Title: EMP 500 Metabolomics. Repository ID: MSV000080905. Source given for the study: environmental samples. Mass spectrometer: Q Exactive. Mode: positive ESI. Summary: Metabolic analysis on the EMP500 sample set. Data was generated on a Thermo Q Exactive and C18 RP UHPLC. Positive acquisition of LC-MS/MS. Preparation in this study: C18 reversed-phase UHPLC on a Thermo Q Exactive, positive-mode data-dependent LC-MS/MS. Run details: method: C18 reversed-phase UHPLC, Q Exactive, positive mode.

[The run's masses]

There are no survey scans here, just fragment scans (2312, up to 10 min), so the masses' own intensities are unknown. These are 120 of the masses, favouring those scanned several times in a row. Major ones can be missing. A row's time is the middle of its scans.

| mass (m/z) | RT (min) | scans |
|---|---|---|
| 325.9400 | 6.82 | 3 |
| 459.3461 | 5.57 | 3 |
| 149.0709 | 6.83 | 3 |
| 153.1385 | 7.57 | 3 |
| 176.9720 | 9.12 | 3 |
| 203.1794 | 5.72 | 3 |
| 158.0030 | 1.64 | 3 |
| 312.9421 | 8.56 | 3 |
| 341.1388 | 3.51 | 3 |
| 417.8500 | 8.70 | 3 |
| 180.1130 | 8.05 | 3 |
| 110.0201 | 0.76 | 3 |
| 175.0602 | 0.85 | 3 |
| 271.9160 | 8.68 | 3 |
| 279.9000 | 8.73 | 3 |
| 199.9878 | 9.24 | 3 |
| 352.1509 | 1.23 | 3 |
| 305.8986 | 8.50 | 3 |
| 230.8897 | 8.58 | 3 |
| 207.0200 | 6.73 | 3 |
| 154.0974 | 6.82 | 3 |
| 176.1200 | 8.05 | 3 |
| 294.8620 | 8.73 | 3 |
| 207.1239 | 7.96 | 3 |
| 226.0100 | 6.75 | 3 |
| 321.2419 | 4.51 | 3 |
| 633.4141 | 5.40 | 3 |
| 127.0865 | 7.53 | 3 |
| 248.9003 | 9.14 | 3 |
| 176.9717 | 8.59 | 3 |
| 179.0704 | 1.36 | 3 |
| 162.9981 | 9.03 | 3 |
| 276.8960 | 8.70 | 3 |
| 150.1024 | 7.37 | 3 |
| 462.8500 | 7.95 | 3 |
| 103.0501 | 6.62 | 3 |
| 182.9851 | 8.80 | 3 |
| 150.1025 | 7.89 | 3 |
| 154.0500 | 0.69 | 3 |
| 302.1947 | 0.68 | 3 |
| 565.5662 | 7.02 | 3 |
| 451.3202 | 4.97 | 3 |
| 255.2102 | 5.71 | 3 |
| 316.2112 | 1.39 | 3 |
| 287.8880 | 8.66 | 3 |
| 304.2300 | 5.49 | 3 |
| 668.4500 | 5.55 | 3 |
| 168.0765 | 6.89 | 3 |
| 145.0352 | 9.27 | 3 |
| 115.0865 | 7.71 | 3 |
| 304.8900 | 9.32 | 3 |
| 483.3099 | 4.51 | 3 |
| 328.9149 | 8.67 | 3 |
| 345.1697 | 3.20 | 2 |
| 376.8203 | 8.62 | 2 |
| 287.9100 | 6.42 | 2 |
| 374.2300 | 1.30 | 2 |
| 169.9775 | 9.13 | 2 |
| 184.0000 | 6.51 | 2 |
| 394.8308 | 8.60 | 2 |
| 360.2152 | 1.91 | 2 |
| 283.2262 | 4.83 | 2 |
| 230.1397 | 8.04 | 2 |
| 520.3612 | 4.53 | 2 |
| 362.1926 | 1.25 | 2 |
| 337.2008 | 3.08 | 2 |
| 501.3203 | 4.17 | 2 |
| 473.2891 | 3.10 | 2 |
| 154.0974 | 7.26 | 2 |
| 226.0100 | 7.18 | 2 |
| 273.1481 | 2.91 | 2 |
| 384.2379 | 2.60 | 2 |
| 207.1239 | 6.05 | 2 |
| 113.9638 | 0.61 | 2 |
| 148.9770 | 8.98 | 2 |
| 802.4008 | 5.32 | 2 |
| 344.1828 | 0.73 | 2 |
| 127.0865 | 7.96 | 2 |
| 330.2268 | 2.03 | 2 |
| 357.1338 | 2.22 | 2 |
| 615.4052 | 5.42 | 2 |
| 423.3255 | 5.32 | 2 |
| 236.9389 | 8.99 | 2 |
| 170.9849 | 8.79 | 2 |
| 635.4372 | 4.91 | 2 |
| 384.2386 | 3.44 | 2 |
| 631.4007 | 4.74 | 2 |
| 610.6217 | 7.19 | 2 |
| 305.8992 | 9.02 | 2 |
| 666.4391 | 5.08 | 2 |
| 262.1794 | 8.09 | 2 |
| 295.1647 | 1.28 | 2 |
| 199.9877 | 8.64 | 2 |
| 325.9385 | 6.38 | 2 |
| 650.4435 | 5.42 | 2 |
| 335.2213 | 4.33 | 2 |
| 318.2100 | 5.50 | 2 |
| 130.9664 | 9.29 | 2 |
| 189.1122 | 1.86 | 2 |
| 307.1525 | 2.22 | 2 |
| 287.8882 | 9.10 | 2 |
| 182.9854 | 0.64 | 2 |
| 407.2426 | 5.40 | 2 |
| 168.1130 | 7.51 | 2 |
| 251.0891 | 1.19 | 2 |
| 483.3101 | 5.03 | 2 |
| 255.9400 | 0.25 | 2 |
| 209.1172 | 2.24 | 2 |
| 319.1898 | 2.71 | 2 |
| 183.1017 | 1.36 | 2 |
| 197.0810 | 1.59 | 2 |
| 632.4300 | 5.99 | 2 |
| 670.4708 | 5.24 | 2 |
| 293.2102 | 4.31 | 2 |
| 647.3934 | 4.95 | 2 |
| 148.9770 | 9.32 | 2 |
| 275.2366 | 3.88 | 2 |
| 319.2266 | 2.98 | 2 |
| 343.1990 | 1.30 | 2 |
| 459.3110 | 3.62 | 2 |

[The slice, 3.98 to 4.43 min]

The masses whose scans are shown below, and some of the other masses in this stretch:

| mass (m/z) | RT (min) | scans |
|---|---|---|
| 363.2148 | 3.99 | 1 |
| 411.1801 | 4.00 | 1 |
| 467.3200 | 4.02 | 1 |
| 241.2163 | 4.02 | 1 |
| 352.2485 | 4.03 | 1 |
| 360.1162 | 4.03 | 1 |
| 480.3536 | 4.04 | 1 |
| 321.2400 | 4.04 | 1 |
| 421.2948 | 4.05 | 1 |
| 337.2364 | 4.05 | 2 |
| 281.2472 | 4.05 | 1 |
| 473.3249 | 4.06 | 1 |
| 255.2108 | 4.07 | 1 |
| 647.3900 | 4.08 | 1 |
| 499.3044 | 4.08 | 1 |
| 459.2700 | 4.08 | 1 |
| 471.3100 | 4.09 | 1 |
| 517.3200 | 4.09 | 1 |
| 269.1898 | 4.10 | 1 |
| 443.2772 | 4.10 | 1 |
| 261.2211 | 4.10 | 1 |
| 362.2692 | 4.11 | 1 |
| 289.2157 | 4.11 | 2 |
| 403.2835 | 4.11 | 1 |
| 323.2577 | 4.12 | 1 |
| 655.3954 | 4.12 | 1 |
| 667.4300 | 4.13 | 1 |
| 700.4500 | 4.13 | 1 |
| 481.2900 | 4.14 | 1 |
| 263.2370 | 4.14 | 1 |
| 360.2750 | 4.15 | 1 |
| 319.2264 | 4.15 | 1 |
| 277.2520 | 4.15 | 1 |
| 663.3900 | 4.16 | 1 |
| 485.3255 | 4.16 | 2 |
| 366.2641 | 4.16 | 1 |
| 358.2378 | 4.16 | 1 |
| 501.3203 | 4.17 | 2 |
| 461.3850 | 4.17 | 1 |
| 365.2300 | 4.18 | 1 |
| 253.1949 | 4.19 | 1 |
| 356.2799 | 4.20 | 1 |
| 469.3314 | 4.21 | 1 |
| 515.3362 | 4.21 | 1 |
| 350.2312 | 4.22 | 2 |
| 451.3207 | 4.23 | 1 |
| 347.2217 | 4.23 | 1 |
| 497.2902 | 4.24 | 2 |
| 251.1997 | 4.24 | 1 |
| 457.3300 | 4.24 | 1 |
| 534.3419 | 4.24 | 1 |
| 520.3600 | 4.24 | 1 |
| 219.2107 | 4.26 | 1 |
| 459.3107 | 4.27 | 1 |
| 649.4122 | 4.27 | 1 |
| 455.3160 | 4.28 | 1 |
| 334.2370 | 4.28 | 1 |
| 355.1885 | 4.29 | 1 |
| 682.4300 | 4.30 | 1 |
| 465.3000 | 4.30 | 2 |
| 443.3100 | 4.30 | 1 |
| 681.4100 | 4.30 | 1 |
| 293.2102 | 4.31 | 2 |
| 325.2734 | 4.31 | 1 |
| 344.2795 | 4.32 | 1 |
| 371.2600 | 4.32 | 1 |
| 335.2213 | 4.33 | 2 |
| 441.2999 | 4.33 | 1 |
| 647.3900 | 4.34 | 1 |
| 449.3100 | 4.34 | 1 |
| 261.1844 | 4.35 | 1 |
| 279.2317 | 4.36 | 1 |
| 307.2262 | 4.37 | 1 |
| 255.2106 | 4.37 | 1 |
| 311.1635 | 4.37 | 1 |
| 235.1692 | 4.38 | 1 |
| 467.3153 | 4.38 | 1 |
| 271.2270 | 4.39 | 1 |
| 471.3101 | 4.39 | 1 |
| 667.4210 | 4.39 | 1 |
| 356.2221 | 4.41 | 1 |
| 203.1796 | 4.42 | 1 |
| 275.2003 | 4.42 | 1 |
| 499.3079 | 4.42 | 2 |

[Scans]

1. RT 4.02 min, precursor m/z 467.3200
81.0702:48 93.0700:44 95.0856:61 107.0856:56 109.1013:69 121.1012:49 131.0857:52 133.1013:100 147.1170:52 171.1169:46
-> Candidate ion formulas, none certain: C23H47O9+ 0.80; C27H47O4S+ 0.18. The first would be C23H46O9 as [M+H]+. Under C23H47O9+: fragment formulas: 171.1169 C13H15+, 109.1013 C8H13+, 107.0856 C8H11+, 95.0856 C7H11+, 93.0700 C7H9+, 81.0702 C6H9+. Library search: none.

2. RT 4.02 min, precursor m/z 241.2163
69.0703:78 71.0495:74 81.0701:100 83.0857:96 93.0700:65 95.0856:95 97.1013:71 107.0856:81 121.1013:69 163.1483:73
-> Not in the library, but it fragments like FA 18:2;O offset by -56.0262 = -C3H4O. (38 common, 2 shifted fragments) So [M+H]+ of C15H28O2. The scaffold is a hypothesis.
Annotated peaks: 163.1483 C12H19+ | 107.0856 C8H11+ | 97.1013 C7H13+ | 95.0856 C7H11+ | 93.0700 C7H9+ | 83.0857 C6H11+ | 81.0701 C6H9+ | 71.0495 C4H7O+ | 69.0703 C5H9+

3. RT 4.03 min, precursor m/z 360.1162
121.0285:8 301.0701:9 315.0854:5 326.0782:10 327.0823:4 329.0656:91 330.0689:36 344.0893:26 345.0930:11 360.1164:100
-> Ion formula probably C15H17F3N3O4+.

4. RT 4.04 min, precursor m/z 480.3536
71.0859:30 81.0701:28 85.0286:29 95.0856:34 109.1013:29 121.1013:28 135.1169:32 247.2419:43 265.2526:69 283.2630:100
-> Likely formula C24H46O8 ([M+NH4]+, ion C24H50NO8+). (p = 0.95).
Annotated peaks: 283.2630 C18H35O2+ | 247.2419 C18H31+ | 135.1169 C10H15+ | 109.1013 C8H13+ | 95.0856 C7H11+ | 85.0286 C4H5O2+ | 81.0701 C6H9+ | 71.0859 C5H11+

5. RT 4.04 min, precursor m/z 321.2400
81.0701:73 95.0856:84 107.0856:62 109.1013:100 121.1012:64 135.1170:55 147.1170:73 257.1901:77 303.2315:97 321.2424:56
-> Low-mass fragments fit 109.1013 C8H13+, 107.0856 C8H11+, 95.0856 C7H11+, 81.0701 C6H9+. Formula: undetermined. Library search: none.

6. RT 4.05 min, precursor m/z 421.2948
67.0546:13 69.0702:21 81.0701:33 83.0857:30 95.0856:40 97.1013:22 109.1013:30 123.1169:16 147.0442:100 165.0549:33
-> The ion is C25H41O5+. (p = 1.00).
Annotated peaks: 165.0549 C9H9O3+ | 147.0442 C9H7O2+ | 123.1169 C9H15+ | 109.1013 C8H13+ | 97.1013 C7H13+ | 95.0856 C7H11+ | 83.0857 C6H11+ | 81.0701 C6H9+ | 69.0702 C5H9+ | 67.0546 C5H7+

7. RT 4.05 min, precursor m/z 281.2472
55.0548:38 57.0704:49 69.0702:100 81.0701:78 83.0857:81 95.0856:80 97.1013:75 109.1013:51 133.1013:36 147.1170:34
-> The ion is C18H33O2+. (p = 1.00).
Annotated peaks: 109.1013 C8H13+ | 97.1013 C7H13+ | 95.0856 C7H11+ | 83.0857 C6H11+ | 81.0701 C6H9+ | 69.0702 C5H9+ | 57.0704 C4H9+ | 55.0548 C4H7+

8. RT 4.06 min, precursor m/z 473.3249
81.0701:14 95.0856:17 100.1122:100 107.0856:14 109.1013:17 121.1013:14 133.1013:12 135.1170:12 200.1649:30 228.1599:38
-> Ion formula probably C27H46NaO5+. Another ion of the same compound would help confirm this. Much of the strong signal is not assigned to this ion.

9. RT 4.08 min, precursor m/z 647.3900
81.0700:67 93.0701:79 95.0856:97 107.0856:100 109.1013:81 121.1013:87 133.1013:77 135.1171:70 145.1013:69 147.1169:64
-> Formula C40H54O7 ([M+H]+), rings plus double bonds: 14. No structure assigned.
Annotated peaks: 135.1171 C10H15+ | 109.1013 C8H13+ | 107.0856 C8H11+ | 95.0856 C7H11+ | 93.0701 C7H9+ | 81.0700 C6H9+

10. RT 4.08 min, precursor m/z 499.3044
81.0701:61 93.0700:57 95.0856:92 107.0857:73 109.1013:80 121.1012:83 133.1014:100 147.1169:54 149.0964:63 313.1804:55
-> The ion is C30H43O6+. (p = 0.99).
Annotated peaks: 313.1804 C20H25O3+ | 149.0964 C10H13O+ | 109.1013 C8H13+ | 107.0857 C8H11+ | 95.0856 C7H11+ | 93.0700 C7H9+ | 81.0701 C6H9+

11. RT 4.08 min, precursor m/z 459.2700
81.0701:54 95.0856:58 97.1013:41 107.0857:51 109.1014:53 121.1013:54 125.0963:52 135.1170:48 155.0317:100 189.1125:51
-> Ion formula probably C20H44O9P+. Another ion of the same compound would help confirm this. (p = 0.83).
Annotated peaks: 189.1125 C9H17O4+ | 135.1170 C10H15+ | 125.0963 C8H13O+ | 109.1014 C8H13+ | 107.0857 C8H11+ | 97.1013 C7H13+ | 95.0856 C7H11+ | 81.0701 C6H9+

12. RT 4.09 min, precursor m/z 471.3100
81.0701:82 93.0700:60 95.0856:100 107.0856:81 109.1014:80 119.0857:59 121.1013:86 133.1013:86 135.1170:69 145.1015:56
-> The ion is C29H43O5+. A better scan would help confirm this. (p = 0.94).
Annotated peaks: 135.1170 C10H15+ | 119.0857 C9H11+ | 109.1014 C8H13+ | 107.0856 C8H11+ | 95.0856 C7H11+ | 93.0700 C7H9+ | 81.0701 C6H9+

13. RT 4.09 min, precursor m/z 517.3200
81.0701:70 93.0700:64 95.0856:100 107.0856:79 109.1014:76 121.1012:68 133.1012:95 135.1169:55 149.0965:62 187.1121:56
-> Low-mass fragments fit 149.0965 C10H13O+, 135.1169 C10H15+, 109.1014 C8H13+, 107.0856 C8H11+, 95.0856 C7H11+, 93.0700 C7H9+, 81.0701 C6H9+. Formula: undetermined. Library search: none.

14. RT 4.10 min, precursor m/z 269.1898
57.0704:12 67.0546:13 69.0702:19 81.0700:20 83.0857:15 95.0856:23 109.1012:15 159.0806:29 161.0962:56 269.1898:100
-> The ion is C19H25O+. (p = 1.00).
Annotated peaks: 269.1898 C19H25O+ precursor | 161.0962 C11H13O+ | 159.0806 C11H11O+ | 109.1012 C8H13+ | 95.0856 C7H11+ | 83.0857 C6H11+ | 81.0700 C6H9+ | 69.0702 C5H9+ | 67.0546 C5H7+ | 57.0704 C4H9+

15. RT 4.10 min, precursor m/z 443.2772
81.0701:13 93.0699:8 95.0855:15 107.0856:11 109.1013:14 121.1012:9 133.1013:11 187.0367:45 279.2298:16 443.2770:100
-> Likely formula C25H40O5 ([M+Na]+, ion C25H40NaO5+). (p = 0.84).
Annotated peaks: 443.2770 C25H40NaO5+ precursor | 279.2298 C16H32NaO2+ | 187.0367 C9H8NaO3+ | 109.1013 C8H13+ | 107.0856 C8H11+ | 95.0855 C7H11+ | 93.0699 C7H9+ | 81.0701 C6H9+

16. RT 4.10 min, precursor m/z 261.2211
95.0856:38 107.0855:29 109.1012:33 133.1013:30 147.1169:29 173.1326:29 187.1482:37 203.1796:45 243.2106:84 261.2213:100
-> The ion is C18H29O+. (p = 1.00).
Annotated peaks: 261.2213 C18H29O+ precursor | 243.2106 C18H27+ loss of H2O | 203.1796 C15H23+ loss of C3H6O | 187.1482 C14H19+ loss of C4H10O | 173.1326 C13H17+ loss of C5H12O | 109.1012 C8H13+ | 107.0855 C8H11+ | 95.0856 C7H11+

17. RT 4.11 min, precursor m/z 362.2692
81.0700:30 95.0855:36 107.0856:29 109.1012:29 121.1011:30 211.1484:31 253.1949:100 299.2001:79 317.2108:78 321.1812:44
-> Likely formula C22H32O3 ([M+NH4]+, ion C22H36NO3+). (p = 0.92).
Chance of each structure for C22H32O3 [M+NH4]+: 7beta-ethoxycallitirisic acid, CCOC1CC2C(C)(C(=O)O)CCCC2(C)c2ccc(C(C)C)cc21, p=23% | CCOC(=O)C1(C)CCCC2(C)c3ccc(C(C)C)cc3C(O)CC12, p=7% | other, p=70%
Annotated peaks: 317.2108 C20H29O3+ loss of C2H7N | 299.2001 C20H27O2+ | 253.1949 C19H25+ | 109.1012 C8H13+ | 107.0856 C8H11+ | 95.0855 C7H11+ | 81.0700 C6H9+

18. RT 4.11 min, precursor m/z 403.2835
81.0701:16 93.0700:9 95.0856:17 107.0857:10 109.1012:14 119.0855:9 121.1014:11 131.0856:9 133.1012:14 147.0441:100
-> The ion is C25H39O4+. (p = 1.00).
Annotated peaks: 147.0441 C9H7O2+ | 119.0855 C9H11+ | 109.1012 C8H13+ | 107.0857 C8H11+ | 95.0856 C7H11+ | 93.0700 C7H9+ | 81.0701 C6H9+

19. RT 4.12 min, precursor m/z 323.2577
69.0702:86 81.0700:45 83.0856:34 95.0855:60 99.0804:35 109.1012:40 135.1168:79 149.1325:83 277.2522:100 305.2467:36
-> Likely formula C20H34O3 ([M+H]+, ion C20H35O3+). (p = 0.87).
Chance of each structure for C20H34O3 [M+H]+: Imbricatolic Acid, C=C1CCC2C(C)(C(=O)O)CCCC2(C)C1CCC(C)CCO, p=13% | other, p=87%
Annotated peaks: 305.2467 C20H33O2+ loss of H2O | 277.2522 C19H33O+ loss of CH2O2 | 149.1325 C11H17+ | 135.1168 C10H15+ | 109.1012 C8H13+ | 99.0804 C6H11O+ | 95.0855 C7H11+ | 83.0856 C6H11+ | 81.0700 C6H9+ | 69.0702 C5H9+

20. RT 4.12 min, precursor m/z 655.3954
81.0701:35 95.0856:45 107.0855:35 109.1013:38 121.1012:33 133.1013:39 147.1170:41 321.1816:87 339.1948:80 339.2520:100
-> Ion formula probably C40H56NaO6+. A better scan would help confirm this. (p = 0.74).
Annotated peaks: 321.1816 C20H26NaO2+ | 109.1013 C8H13+ | 107.0855 C8H11+ | 95.0856 C7H11+ | 81.0701 C6H9+

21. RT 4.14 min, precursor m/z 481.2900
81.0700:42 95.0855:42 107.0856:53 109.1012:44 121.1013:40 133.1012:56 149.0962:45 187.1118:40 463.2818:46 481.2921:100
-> Ion formula probably C28H42NaO5+. Another ion of the same compound would help confirm this. (p = 0.60).
Annotated peaks: 481.2921 C28H42NaO5+ precursor | 463.2818 C28H40NaO4+ loss of H2O | 187.1118 C13H15O+ | 149.0962 C10H13O+ | 109.1012 C8H13+ | 107.0856 C8H11+ | 95.0855 C7H11+ | 81.0700 C6H9+

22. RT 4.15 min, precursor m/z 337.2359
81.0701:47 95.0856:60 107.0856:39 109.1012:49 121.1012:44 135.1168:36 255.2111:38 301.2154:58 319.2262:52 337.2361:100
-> The ion is C20H33O4+. (p = 1.00).
Annotated peaks: 337.2361 C20H33O4+ precursor | 319.2262 C20H31O3+ loss of H2O | 301.2154 C20H29O2+ loss of 2 H2O | 255.2111 C19H27+ | 135.1168 C10H15+ | 109.1012 C8H13+ | 107.0856 C8H11+ | 95.0856 C7H11+ | 81.0701 C6H9+

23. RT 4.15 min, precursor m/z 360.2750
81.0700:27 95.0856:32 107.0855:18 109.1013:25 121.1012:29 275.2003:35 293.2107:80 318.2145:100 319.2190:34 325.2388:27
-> Likely formula C19H34O5 ([M+NH4]+, ion C19H38NO5+). (p = 0.93).
Annotated peaks: 325.2388 C19H33O4+ loss of H2O + NH3 | 293.2107 C18H29O3+ | 275.2003 C18H27O2+ | 109.1013 C8H13+ | 107.0855 C8H11+ | 95.0856 C7H11+ | 81.0700 C6H9+

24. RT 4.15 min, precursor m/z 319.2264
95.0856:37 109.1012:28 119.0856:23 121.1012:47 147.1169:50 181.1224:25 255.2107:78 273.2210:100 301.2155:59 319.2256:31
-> The ion is C20H31O3+. (p = 1.00).
Annotated peaks: 319.2256 C20H31O3+ precursor | 301.2155 C20H29O2+ loss of H2O | 273.2210 C19H29O+ loss of CH2O2 | 255.2107 C19H27+ loss of CH2O2 + H2O | 181.1224 C11H17O2+ | 119.0856 C9H11+ | 109.1012 C8H13+ | 95.0856 C7H11+

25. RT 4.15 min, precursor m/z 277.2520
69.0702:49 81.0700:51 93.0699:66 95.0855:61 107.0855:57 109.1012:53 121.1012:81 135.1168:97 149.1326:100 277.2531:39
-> The ion is C19H33O+. (p = 0.99).
Annotated peaks: 277.2531 C19H33O+ precursor | 149.1326 C11H17+ | 135.1168 C10H15+ | 109.1012 C8H13+ | 107.0855 C8H11+ | 95.0855 C7H11+ | 93.0699 C7H9+ | 81.0700 C6H9+ | 69.0702 C5H9+

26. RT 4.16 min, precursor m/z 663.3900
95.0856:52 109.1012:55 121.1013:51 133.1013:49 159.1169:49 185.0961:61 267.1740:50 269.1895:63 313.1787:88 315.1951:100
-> Ion formula probably C38H56NaO8+. Another ion of the same compound would help confirm this. (p = 0.52).
Annotated peaks: 315.1951 C20H27O3+ | 269.1895 C19H25O+ | 267.1740 C19H23O+ | 185.0961 C13H13O+ | 109.1012 C8H13+ | 95.0856 C7H11+

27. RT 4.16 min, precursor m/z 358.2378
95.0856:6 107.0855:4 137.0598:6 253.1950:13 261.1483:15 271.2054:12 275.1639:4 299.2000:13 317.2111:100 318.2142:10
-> Ion formula probably C22H32NO3+. Another ion of the same compound would help confirm this. (p = 0.72).
Annotated peaks: 317.2111 C20H29O3+ loss of C2H3N | 299.2000 C20H27O2+ loss of C2H5NO | 275.1639 C17H23O3+ loss of C5H9N | 271.2054 C19H27O+ loss of C3H5NO2 | 261.1483 C16H21O3+ loss of C6H11N | 253.1950 C19H25+ | 137.0598 C8H9O2+ | 107.0855 C8H11+ | 95.0856 C7H11+

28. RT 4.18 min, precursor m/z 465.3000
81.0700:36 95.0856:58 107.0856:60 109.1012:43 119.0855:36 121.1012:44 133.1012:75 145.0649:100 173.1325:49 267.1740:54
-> Ion formula probably C28H42NaO4+. Another ion of the same compound would help confirm this. (p = 0.64).
Annotated peaks: 267.1740 C19H23O+ | 173.1325 C13H17+ | 145.0649 C10H9O+ | 119.0855 C9H11+ | 109.1012 C8H13+ | 107.0856 C8H11+ | 95.0856 C7H11+ | 81.0700 C6H9+

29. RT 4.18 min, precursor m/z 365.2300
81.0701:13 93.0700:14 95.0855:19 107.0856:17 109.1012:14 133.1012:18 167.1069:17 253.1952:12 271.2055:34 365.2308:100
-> Appears at about the same time as scan 23, and together they fit one molecule, C19H34O5, as [M+NH4]+ there and [M+Na]+ here. So this ion is probably C19H34NaO5+.
Annotated peaks: 365.2308 C19H34NaO5+ precursor | 271.2055 C19H27O+ | 167.1069 C10H15O2+ | 109.1012 C8H13+ | 107.0856 C8H11+ | 95.0855 C7H11+ | 93.0700 C7H9+ | 81.0701 C6H9+

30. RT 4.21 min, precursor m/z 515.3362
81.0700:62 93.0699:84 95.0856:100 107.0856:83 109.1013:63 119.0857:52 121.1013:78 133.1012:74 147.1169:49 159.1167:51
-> Ion formula probably C29H48NaO6+. Another ion of the same compound would help confirm this. (p = 0.61).
Annotated peaks: 119.0857 C9H11+ | 109.1013 C8H13+ | 107.0856 C8H11+ | 95.0856 C7H11+ | 93.0699 C7H9+ | 81.0700 C6H9+

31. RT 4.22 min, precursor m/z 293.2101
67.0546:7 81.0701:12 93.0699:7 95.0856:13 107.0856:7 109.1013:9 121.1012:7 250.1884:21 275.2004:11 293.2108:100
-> The ion is C18H29O3+. (p = 0.99).
Annotated peaks: 293.2108 C18H29O3+ precursor | 275.2004 C18H27O2+ loss of H2O | 109.1013 C8H13+ | 107.0856 C8H11+ | 95.0856 C7H11+ | 93.0699 C7H9+ | 81.0701 C6H9+ | 67.0546 C5H7+

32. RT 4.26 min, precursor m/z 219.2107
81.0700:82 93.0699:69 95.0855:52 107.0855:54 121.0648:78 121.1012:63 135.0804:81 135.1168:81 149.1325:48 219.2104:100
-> The ion is C16H27+. A better scan would help confirm this. (p = 0.98).
Annotated peaks: 219.2104 C16H27+ precursor | 149.1325 C11H17+ loss of C5H10 | 135.1168 C10H15+ loss of C6H12 | 107.0855 C8H11+ | 95.0855 C7H11+ | 93.0699 C7H9+ | 81.0700 C6H9+

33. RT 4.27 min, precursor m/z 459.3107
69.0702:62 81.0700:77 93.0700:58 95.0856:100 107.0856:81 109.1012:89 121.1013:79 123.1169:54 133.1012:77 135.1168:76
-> The ion is C28H43O5+. A better scan would help confirm this. (p = 0.97).
Annotated peaks: 135.1168 C10H15+ | 123.1169 C9H15+ | 109.1012 C8H13+ | 107.0856 C8H11+ | 95.0856 C7H11+ | 93.0700 C7H9+ | 81.0700 C6H9+ | 69.0702 C5H9+

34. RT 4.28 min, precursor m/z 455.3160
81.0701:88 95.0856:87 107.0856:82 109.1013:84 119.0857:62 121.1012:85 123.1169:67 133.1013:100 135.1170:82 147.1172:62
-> Likely formula C27H44O4 ([M+Na]+, ion C27H44NaO4+). (p = 0.71).
Chance of each structure for C27H44O4 [M+Na]+: Calcitetrol, C=C1C(=CC=C2CCCC3(C)C2CCC3C(C)CCC(O)C(C)(C)O)CC(O)CC1O, p=47% | other, p=53%
Annotated peaks: 135.1170 C10H15+ | 123.1169 C9H15+ | 119.0857 C9H11+ | 109.1013 C8H13+ | 107.0856 C8H11+ | 95.0856 C7H11+ | 81.0701 C6H9+

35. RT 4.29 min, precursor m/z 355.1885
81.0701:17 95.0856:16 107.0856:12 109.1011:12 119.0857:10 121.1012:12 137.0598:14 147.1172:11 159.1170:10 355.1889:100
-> Likely formula C20H28O4 ([M+Na]+, ion C20H28NaO4+). (p = 0.77).
Annotated peaks: 355.1889 C20H28NaO4+ precursor | 137.0598 C8H9O2+ | 119.0857 C9H11+ | 109.1011 C8H13+ | 107.0856 C8H11+ | 95.0856 C7H11+ | 81.0701 C6H9+

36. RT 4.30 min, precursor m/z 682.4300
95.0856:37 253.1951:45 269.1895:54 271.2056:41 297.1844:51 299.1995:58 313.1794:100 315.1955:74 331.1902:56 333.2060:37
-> Comes out with scan 35, and the two masses fit one molecule, C20H28O4, as [M+Na]+ there and [2M+NH4]+ here. So this ion is probably C40H60NO8+.
Annotated peaks: 333.2060 C20H29O4+ | 331.1902 C20H27O4+ | 315.1955 C20H27O3+ | 313.1794 C20H25O3+ | 299.1995 C20H27O2+ | 297.1844 C20H25O2+ | 271.2056 C19H27O+ | 269.1895 C19H25O+ | 253.1951 C19H25+ | 95.0856 C7H11+

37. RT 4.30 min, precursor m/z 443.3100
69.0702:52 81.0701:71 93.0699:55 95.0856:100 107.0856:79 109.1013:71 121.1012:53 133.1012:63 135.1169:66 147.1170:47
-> Low-mass fragments fit 135.1169 C10H15+, 109.1013 C8H13+, 107.0856 C8H11+, 95.0856 C7H11+, 93.0699 C7H9+, 81.0701 C6H9+, 69.0702 C5H9+. Candidate ion formulas, none certain: C23H43N2O6+ 0.14. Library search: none.

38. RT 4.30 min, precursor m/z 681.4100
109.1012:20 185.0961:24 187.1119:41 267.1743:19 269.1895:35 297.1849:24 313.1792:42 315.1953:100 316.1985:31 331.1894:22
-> Low-mass fragments fit 109.1012 C8H13+. Formula: undetermined. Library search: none.

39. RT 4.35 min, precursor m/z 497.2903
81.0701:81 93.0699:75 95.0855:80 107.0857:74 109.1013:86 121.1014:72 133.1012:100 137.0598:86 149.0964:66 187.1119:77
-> The ion is best explained as C30H41O6+.
Annotated peaks: 187.1119 C13H15O+ | 149.0964 C10H13O+ | 137.0598 C8H9O2+ | 109.1013 C8H13+ | 107.0857 C8H11+ | 95.0855 C7H11+ | 93.0699 C7H9+ | 81.0701 C6H9+

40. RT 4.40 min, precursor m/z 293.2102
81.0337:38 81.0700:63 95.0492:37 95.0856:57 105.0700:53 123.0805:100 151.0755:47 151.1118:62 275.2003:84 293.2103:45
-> The ion is C18H29O3+. (p = 1.00). Class: Fatty Acyls.
Annotated peaks: 293.2103 C18H29O3+ precursor | 275.2003 C18H27O2+ loss of H2O | 151.1118 C10H15O+ | 151.0755 C9H11O2+ | 123.0805 C8H11O+ | 105.0700 C8H9+ | 95.0856 C7H11+ | 95.0492 C6H7O+ | 81.0700 C6H9+ | 81.0337 C5H5O+

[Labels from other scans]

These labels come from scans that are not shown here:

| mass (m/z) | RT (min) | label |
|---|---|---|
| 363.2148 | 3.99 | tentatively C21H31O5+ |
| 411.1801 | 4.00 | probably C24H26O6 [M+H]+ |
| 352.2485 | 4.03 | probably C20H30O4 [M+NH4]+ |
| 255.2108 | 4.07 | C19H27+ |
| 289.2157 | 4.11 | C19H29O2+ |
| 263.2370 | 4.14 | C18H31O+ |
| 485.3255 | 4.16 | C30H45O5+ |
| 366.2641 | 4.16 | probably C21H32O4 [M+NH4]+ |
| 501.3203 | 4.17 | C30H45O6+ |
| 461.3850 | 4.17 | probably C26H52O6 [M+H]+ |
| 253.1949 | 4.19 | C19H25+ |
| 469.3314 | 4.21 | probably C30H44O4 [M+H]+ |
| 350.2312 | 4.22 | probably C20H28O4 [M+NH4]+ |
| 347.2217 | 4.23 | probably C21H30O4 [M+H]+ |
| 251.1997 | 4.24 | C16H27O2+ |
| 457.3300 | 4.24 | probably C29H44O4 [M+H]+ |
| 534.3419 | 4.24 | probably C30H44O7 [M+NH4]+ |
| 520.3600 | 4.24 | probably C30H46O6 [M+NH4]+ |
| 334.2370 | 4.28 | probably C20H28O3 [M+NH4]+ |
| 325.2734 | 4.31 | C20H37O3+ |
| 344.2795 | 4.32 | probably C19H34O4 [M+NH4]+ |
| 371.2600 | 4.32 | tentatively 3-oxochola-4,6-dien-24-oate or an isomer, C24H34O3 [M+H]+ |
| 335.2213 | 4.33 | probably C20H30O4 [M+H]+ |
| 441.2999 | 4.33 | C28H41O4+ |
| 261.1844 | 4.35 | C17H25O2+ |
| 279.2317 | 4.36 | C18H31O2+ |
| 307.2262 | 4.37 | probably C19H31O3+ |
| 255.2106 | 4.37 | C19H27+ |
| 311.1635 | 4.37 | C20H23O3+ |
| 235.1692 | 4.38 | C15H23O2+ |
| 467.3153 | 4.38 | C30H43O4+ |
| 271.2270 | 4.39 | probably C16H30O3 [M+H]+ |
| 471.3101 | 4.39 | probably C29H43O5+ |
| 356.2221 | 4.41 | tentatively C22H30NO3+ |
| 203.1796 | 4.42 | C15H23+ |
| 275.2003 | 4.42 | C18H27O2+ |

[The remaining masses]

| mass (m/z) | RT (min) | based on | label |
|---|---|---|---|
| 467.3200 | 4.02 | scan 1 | unlabelled |
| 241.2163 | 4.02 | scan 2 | probably C15H28O2 [M+H]+ |
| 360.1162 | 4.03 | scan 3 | tentatively C15H17F3N3O4+ |
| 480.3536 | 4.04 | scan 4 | probably C24H46O8 [M+NH4]+ |
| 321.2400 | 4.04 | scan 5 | unlabelled |
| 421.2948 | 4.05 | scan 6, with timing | probably [M+H]+ of the molecule that gives 443.2772 (C25H40O5) |
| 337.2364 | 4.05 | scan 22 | C20H33O4+ |
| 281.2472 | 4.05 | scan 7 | C18H33O2+ |
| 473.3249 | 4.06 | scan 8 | tentatively C27H46NaO5+ (the spectrum may be mixed) |
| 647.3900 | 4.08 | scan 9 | probably C40H54O7 [M+H]+ |
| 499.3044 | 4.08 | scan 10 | C30H43O6+ |
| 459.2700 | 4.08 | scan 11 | tentatively C20H44O9P+ |
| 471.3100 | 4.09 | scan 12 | probably C29H43O5+ |
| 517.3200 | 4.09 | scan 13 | unlabelled |
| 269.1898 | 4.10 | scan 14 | C19H25O+ |
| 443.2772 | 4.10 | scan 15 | probably C25H40O5 [M+Na]+ |
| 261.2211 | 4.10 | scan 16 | C18H29O+ |
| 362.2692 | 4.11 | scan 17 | probably C22H32O3 [M+NH4]+ |
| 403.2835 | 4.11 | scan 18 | C25H39O4+ |
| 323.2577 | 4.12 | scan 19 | probably C20H34O3 [M+H]+ |
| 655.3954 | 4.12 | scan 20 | tentatively C40H56NaO6+ |
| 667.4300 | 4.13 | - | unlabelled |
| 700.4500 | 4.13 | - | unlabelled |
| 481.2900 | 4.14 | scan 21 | tentatively C28H42NaO5+ |
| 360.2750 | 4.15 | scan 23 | probably C19H34O5 [M+NH4]+ |
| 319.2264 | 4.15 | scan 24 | C20H31O3+ |
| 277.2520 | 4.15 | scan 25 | C19H33O+ |
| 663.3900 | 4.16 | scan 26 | tentatively C38H56NaO8+ |
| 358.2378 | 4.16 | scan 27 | tentatively C22H32NO3+ |
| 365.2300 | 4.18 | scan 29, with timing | probably [M+Na]+ of the molecule that gives 360.2750 (C19H34O5) |
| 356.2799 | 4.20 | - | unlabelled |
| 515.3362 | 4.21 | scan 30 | tentatively C29H48NaO6+ |
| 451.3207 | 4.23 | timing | probably [M+H-H2O]+ of the molecule that gives 469.3314 (C30H44O4) |
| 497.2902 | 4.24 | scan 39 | C30H41O6+ |
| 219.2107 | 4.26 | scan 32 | probably C16H27+ |
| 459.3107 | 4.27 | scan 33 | probably C28H43O5+ |
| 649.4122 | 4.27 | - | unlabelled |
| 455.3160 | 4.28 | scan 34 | probably C27H44O4 [M+Na]+ |
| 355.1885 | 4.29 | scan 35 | probably C20H28O4 [M+Na]+ |
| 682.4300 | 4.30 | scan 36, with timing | probably [2M+NH4]+ of the molecule that gives 355.1885 (C20H28O4) |
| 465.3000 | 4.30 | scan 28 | tentatively C28H42NaO4+ |
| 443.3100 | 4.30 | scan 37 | unlabelled |
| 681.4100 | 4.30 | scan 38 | unlabelled |
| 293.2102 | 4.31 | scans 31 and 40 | C18H29O3+ |
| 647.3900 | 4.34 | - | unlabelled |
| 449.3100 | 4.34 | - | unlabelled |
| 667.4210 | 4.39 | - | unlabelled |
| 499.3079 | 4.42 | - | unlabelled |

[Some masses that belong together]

- At 4.10 min, 2 masses probably come from one molecule, C25H40O5: 443.2772 [M+Na]+ and 421.2948 [M+H]+.
- At 4.15 min, 2 masses probably come from one molecule, C19H34O5: 360.2750 [M+NH4]+ and 365.2300 [M+Na]+.
- At 4.21 min, 2 masses probably come from one molecule, C30H44O4: 469.3314 [M+H]+ and 451.3207 [M+H-H2O]+.
- At 4.29 min, 2 masses probably come from one molecule, C20H28O4: 355.1885 [M+Na]+ and 682.4300 [2M+NH4]+.